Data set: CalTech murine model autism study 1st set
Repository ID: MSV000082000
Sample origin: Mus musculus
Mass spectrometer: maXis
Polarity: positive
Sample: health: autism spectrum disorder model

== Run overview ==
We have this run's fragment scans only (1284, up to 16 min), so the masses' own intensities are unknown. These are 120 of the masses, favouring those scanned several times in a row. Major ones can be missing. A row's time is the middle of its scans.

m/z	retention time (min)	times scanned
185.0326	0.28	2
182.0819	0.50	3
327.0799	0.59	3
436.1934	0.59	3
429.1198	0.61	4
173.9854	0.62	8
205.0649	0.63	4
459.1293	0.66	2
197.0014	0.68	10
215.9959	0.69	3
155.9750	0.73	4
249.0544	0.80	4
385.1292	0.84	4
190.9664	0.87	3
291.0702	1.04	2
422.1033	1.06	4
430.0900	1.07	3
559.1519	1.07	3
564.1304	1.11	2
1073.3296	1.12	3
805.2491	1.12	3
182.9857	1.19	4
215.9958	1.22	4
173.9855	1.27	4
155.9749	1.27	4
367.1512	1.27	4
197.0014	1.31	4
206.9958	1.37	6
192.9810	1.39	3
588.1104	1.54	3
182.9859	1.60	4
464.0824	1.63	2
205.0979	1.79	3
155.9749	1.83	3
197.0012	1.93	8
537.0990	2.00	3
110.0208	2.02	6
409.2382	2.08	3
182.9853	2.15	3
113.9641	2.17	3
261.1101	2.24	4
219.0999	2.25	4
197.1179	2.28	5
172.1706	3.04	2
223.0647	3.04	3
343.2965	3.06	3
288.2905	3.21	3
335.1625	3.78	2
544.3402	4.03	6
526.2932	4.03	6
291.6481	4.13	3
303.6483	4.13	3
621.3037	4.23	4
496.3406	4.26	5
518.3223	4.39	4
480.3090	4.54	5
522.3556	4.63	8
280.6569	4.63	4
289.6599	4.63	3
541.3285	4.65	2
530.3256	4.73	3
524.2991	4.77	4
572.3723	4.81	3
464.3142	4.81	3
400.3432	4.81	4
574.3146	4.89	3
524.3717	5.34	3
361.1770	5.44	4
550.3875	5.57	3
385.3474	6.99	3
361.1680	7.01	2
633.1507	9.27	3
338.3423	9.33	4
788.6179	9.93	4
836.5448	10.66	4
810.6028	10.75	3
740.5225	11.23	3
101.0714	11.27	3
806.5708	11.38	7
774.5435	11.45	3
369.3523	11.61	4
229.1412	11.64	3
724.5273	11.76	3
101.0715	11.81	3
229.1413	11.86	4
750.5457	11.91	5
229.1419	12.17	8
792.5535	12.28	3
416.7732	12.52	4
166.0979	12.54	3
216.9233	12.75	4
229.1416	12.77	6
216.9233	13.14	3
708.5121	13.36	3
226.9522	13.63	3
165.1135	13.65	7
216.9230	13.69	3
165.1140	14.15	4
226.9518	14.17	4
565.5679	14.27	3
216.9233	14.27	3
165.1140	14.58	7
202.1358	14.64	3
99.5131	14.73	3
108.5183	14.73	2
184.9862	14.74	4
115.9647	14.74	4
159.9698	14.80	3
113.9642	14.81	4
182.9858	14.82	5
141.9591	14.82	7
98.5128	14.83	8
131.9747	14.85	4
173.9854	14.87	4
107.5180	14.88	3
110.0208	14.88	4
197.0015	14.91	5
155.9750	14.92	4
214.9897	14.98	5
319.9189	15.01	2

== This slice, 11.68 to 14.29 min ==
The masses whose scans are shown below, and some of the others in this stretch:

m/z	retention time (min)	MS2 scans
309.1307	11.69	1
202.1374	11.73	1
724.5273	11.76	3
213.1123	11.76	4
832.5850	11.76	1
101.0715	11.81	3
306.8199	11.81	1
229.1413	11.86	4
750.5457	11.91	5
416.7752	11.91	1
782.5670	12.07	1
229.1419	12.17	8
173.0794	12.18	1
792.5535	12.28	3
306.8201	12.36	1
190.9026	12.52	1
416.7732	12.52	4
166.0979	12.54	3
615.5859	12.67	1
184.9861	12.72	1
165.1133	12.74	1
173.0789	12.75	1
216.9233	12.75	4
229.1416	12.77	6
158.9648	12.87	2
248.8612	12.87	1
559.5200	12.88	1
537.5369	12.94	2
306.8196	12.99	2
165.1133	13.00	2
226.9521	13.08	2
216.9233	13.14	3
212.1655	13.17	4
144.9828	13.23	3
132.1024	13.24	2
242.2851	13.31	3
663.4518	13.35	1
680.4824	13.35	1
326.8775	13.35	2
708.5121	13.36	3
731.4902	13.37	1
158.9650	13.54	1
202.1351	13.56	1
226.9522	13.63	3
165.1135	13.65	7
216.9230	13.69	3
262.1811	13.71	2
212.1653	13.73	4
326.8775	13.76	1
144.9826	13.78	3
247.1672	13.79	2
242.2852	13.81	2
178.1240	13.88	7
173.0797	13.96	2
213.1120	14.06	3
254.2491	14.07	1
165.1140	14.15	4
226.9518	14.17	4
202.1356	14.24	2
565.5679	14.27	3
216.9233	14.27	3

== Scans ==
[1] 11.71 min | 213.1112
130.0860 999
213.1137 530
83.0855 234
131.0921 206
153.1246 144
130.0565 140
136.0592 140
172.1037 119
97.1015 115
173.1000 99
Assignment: Fragments with one fitting formula: 97.1015 C7H13+, 83.0855 C6H11+.

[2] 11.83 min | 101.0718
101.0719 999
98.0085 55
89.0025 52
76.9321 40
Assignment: Best ion formula, uncertain: C4H9N2O+.

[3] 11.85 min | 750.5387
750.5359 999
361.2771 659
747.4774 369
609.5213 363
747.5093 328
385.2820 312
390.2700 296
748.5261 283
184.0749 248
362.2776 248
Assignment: Best ion formula, uncertain: C43H77NO7P+. This scan alone may not settle the call.

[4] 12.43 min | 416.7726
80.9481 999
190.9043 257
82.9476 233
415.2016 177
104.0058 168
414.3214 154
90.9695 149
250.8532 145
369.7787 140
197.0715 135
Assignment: Reads as inorganic or metal-containing ion. This scan alone may not settle the call.

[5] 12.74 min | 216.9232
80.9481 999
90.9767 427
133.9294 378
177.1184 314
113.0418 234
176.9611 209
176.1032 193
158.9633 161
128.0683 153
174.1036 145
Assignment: Likely salt cluster ion: C2H2O4ClNa4+. This scan alone may not settle the call.

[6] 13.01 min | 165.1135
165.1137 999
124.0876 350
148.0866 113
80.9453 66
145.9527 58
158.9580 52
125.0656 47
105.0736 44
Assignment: Best ion formula, uncertain: C8H13N4+.
Annotated peaks:
- m/z 124.0876 C6H10N3+ loss of C2H3N
- m/z 148.0866 C8H10N3+ loss of NH3
- m/z 165.1137 C8H13N4+ (precursor)

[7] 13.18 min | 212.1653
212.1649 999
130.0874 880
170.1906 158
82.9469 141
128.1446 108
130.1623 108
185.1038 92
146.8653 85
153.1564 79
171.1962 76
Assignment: Composition C12H22NO2+; not identified further. This scan alone may not settle the call.
Annotated peaks:
- m/z 130.0874 C6H12NO2+ loss of C6H10
- m/z 212.1649 C12H22NO2+ (precursor)
Structure candidates for C12H21NO2 [M+H]+, most likely first:
- 0.22 1-cyclohexylpiperidine-2-carboxylic acid, O=C(O)C1CCCCN1C1CCCCC1
- 0.18 1-(cyclohexylamino)cyclopentane-1-carboxylic acid, O=C(O)C1(NC2CCCCC2)CCCC1
- 0.04 cyclohexyl piperidine-2-carboxylate, O=C(OC1CCCCC1)C1CCCCN1
- 0.56 something else

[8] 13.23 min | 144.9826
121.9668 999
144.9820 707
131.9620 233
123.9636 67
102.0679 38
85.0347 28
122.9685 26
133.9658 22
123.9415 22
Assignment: Reads as inorganic or metal-containing ion.

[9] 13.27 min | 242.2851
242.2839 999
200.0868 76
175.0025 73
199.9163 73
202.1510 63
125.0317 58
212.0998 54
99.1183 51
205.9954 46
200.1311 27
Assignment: Best ion formula, uncertain: C16H36N+.

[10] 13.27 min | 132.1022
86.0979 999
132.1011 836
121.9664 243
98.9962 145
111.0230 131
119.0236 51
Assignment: Composition C6H14NO2+; not identified further. This scan alone may not settle the call.

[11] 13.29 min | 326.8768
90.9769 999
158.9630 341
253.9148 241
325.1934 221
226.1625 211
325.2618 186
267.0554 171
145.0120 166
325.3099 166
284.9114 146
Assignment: Reads as inorganic or metal-containing ion. This scan alone may not settle the call.

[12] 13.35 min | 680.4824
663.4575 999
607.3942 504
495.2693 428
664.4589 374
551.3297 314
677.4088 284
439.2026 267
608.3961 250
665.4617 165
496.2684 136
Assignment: [M+NH4]+ of C42H63O4P; probably Tris(2,4-di-tert-butylphenyl)phosphate, CC(C)(C)c1ccc(OP(=O)(Oc2ccc(C(C)(C)C)cc2C(C)(C)C)Oc2ccc(C(C)(C)C)cc2C(C)(C)C)c(C(C)(C)C)c1 or a near isomer. Likely class: Organic phosphoric acids and derivatives.
Annotated peaks:
- m/z 439.2026 C26H32O4P+
- m/z 551.3297 C34H48O4P+
- m/z 607.3942 C38H56O4P+ loss of C4H11N
- m/z 663.4575 C42H64O4P+ loss of NH3
Structure candidates for C42H63O4P [M+NH4]+, most likely first:
- 0.40 Tris(2,4-di-tert-butylphenyl)phosphate, CC(C)(C)c1ccc(OP(=O)(Oc2ccc(C(C)(C)C)cc2C(C)(C)C)Oc2ccc(C(C)(C)C)cc2C(C)(C)C)c(C(C)(C)C)c1
- 0.60 something else

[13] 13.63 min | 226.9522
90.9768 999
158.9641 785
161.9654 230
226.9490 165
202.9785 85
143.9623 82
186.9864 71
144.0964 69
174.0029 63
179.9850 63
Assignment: Reads as salt cluster ion.

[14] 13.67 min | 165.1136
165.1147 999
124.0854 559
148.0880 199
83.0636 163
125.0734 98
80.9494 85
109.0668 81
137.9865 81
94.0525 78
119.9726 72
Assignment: Best ion formula, uncertain: C8H13N4+.
Annotated peaks:
- m/z 124.0854 C6H10N3+ loss of C2H3N
- m/z 148.0880 C8H10N3+ loss of NH3
- m/z 165.1147 C8H13N4+ (precursor)

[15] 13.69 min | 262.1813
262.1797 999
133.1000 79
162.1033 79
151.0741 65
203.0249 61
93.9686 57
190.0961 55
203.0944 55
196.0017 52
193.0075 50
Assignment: Best ion formula, uncertain: C16H24NO2+.

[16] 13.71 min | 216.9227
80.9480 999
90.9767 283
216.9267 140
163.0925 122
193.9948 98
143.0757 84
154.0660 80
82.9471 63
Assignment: Likely salt cluster ion: C2O2ClF3Na3+.

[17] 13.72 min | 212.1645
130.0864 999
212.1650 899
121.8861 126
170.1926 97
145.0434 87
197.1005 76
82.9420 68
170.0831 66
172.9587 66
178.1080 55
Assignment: Ion C12H22NO2+, likely [M+H]+ of C12H21NO2; structure open. This scan alone may not settle the call.
Annotated peaks:
- m/z 130.0864 C6H12NO2+ loss of C6H10
- m/z 212.1650 C12H22NO2+ (precursor)
Structure candidates for C12H21NO2 [M+H]+, most likely first:
- 0.13 1-(cyclohexylamino)cyclopentane-1-carboxylic acid, O=C(O)C1(NC2CCCCC2)CCCC1
- 0.04 cyclohexyl piperidine-2-carboxylate, O=C(OC1CCCCC1)C1CCCCN1
- 0.03 cyclohexyl piperidine-1-carboxylate, O=C(OC1CCCCC1)N1CCCCC1
- 0.80 something else

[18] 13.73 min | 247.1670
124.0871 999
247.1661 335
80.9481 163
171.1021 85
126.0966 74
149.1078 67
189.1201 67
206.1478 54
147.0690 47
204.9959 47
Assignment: Best ion formula, uncertain: C12H19N6+. This scan alone may not settle the call.
Annotated peaks:
- m/z 124.0871 C6H10N3+
- m/z 149.1078 C9H13N2+ loss of C3H6N4
- m/z 247.1661 C12H19N6+ (precursor)

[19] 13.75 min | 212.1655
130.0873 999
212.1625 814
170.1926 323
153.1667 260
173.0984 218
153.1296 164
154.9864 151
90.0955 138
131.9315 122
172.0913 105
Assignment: Composition C12H22NO2+; not identified further. This scan alone may not settle the call.

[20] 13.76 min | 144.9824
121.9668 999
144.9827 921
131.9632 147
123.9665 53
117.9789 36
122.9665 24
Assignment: Reads as inorganic or metal-containing ion.

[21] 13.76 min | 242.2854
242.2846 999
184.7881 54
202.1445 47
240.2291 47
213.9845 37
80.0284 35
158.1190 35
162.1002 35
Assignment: Best ion formula, uncertain: C16H36N+.

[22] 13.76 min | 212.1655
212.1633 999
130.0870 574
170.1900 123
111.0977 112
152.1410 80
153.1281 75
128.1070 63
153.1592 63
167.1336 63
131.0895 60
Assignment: Ion C12H22NO2+, likely [M+H]+ of C12H21NO2; structure open.
Annotated peaks:
- m/z 128.1070 C7H14NO+ loss of C5H8O
- m/z 130.0870 C6H12NO2+ loss of C6H10
- m/z 153.1281 C10H17O+ loss of C2H5NO
- m/z 212.1633 C12H22NO2+ (precursor)

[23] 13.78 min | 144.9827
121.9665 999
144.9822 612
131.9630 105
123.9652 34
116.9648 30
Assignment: Reads as inorganic or metal-containing ion. This scan alone may not settle the call.

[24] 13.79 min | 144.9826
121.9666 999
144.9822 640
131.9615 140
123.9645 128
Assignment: Reads as inorganic or metal-containing ion.

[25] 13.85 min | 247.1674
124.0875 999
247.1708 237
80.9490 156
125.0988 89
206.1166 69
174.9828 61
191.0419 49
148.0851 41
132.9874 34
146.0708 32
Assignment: Best ion formula, uncertain: C12H19N6+. This scan alone may not settle the call.
Annotated peaks:
- m/z 124.0875 C6H10N3+
- m/z 148.0851 C8H10N3+ loss of C4H9N3

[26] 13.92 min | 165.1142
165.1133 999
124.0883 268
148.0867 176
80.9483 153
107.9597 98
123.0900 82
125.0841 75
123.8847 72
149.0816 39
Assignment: Best ion formula, uncertain: C8H13N4+. This scan alone may not settle the call.

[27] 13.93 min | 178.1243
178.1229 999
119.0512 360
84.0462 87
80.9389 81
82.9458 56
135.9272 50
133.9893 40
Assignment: Composition C11H16NO+; not identified further. This scan alone may not settle the call.

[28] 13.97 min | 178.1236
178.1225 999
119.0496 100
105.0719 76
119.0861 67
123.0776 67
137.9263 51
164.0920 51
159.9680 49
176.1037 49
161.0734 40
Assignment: Best ion formula, uncertain: C11H16NO+.

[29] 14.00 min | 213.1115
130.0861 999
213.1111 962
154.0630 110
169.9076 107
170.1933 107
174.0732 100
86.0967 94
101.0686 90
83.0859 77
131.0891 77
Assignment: Fragments with one fitting formula: 83.0859 C6H11+.

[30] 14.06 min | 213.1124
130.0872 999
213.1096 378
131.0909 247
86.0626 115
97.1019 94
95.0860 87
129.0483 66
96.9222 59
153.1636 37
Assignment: Fragments with one fitting formula: 97.1019 C7H13+, 95.0860 C7H11+.

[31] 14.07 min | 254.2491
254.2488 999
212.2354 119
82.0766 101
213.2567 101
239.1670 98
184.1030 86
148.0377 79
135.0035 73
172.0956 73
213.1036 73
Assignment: Best ion formula, uncertain: C16H32NO+. This scan alone may not settle the call.

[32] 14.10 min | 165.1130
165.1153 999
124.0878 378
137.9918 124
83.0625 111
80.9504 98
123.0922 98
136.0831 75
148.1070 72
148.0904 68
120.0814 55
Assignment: Fragments with one fitting formula: 123.0922 C7H11N2+.

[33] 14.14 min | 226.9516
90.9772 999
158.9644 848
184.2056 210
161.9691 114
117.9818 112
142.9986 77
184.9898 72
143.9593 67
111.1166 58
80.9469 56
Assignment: Reads as salt cluster ion.

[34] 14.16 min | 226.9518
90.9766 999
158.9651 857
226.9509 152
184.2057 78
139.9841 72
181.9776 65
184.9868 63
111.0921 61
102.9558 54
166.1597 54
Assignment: Reads as salt cluster ion.

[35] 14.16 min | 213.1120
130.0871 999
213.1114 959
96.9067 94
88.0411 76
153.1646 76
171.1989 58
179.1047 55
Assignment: Not annotated.

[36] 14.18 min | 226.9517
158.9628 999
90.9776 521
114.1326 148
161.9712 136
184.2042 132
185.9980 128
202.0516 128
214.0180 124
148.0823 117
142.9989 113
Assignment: Reads as salt cluster ion. This scan alone may not settle the call.

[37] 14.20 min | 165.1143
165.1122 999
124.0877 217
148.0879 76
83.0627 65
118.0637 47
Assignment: Best ion formula, uncertain: C8H13N4+.
Annotated peaks:
- m/z 124.0877 C6H10N3+ loss of C2H3N
- m/z 148.0879 C8H10N3+ loss of NH3
- m/z 165.1122 C8H13N4+ (precursor)

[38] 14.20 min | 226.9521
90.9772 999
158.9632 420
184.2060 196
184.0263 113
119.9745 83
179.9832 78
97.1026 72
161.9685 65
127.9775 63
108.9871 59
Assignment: Reads as salt cluster ion.

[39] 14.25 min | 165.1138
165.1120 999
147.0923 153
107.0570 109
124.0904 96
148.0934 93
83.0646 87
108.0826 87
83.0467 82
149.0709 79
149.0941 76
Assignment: Best ion formula, uncertain: C8H13N4+. This scan alone may not settle the call.

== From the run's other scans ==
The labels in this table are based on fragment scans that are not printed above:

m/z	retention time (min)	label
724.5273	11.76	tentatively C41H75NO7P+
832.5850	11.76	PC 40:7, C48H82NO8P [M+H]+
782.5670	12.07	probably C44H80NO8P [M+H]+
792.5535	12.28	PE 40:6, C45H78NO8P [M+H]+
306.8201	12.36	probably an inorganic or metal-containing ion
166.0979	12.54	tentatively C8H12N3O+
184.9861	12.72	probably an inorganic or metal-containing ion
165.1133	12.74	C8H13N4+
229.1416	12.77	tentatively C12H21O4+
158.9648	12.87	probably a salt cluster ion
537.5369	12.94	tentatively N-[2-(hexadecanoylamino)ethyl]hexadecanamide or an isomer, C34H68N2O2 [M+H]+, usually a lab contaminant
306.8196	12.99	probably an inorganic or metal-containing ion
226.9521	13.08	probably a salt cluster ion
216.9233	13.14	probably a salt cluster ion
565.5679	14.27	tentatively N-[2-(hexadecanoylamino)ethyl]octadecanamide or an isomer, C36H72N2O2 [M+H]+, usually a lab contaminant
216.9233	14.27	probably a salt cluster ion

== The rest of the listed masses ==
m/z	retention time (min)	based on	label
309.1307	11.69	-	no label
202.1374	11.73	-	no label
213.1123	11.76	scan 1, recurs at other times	no label (perhaps background, or a peak's tail)
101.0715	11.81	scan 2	tentatively C4H9N2O+
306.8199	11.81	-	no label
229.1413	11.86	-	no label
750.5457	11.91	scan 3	tentatively C43H77NO7P+
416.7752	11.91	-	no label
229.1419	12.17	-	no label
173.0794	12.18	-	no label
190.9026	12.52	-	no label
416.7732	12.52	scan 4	probably an inorganic or metal-containing ion
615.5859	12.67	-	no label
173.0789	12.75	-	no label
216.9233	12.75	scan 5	probably a salt cluster ion
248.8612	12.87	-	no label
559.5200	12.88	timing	probably [M+Na]+ of the molecule that gives 537.5369 (tentatively N-[2-(hexadecanoylamino)ethyl]hexadecanamide or an isomer), usually a lab contaminant
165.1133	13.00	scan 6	tentatively C8H13N4+
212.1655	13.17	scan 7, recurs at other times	probably C12H22NO2+ (perhaps background, or a peak's tail)
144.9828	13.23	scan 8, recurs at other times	probably an inorganic or metal-containing ion (perhaps background, or a peak's tail)
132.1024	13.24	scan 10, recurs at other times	probably C6H14NO2+ (perhaps background, or a peak's tail)
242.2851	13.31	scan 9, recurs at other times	tentatively C16H36N+ (perhaps background, or a peak's tail)
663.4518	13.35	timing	probably [M+H]+ of the molecule that gives 680.4824 (likely Tris(2,4-di-tert-butylphenyl)phosphate or an isomer), usually a lab contaminant
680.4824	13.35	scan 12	likely Tris(2,4-di-tert-butylphenyl)phosphate or an isomer, C42H63O4P [M+NH4]+, usually a lab contaminant
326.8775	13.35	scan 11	probably an inorganic or metal-containing ion
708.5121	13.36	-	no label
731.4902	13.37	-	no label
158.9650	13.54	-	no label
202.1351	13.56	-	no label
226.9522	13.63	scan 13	probably a salt cluster ion
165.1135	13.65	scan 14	tentatively C8H13N4+
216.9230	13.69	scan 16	probably a salt cluster ion
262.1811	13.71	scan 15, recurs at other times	tentatively C16H24NO2+ (perhaps background, or a peak's tail)
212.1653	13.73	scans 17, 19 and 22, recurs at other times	probably C12H21NO2 [M+H]+ (perhaps background, or a peak's tail)
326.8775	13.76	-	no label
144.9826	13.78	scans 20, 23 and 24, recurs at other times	probably an inorganic or metal-containing ion (perhaps background, or a peak's tail)
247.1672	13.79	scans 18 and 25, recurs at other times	tentatively C12H19N6+ (perhaps background, or a peak's tail)
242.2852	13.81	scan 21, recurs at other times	tentatively C16H36N+ (perhaps background, or a peak's tail)
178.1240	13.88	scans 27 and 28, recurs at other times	probably C11H16NO+ (perhaps background, or a peak's tail)
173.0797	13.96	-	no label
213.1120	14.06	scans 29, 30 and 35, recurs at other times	no label (perhaps background, or a peak's tail)
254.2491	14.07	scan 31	tentatively C16H32NO+
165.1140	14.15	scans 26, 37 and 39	tentatively C8H13N4+
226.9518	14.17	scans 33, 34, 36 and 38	probably a salt cluster ion
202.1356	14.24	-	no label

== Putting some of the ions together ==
- At 12.94 min, 2 masses probably come from one molecule, tentatively N-[2-(hexadecanoylamino)ethyl]hexadecanamide or an isomer (C34H68N2O2), usually a lab contaminant: 537.5369 [M+H]+ and 559.5200 [M+Na]+.
- At 13.35 min, 2 masses probably come from one molecule, likely Tris(2,4-di-tert-butylphenyl)phosphate or an isomer (C42H63O4P), usually a lab contaminant: 680.4824 [M+NH4]+ and 663.4518 [M+H]+.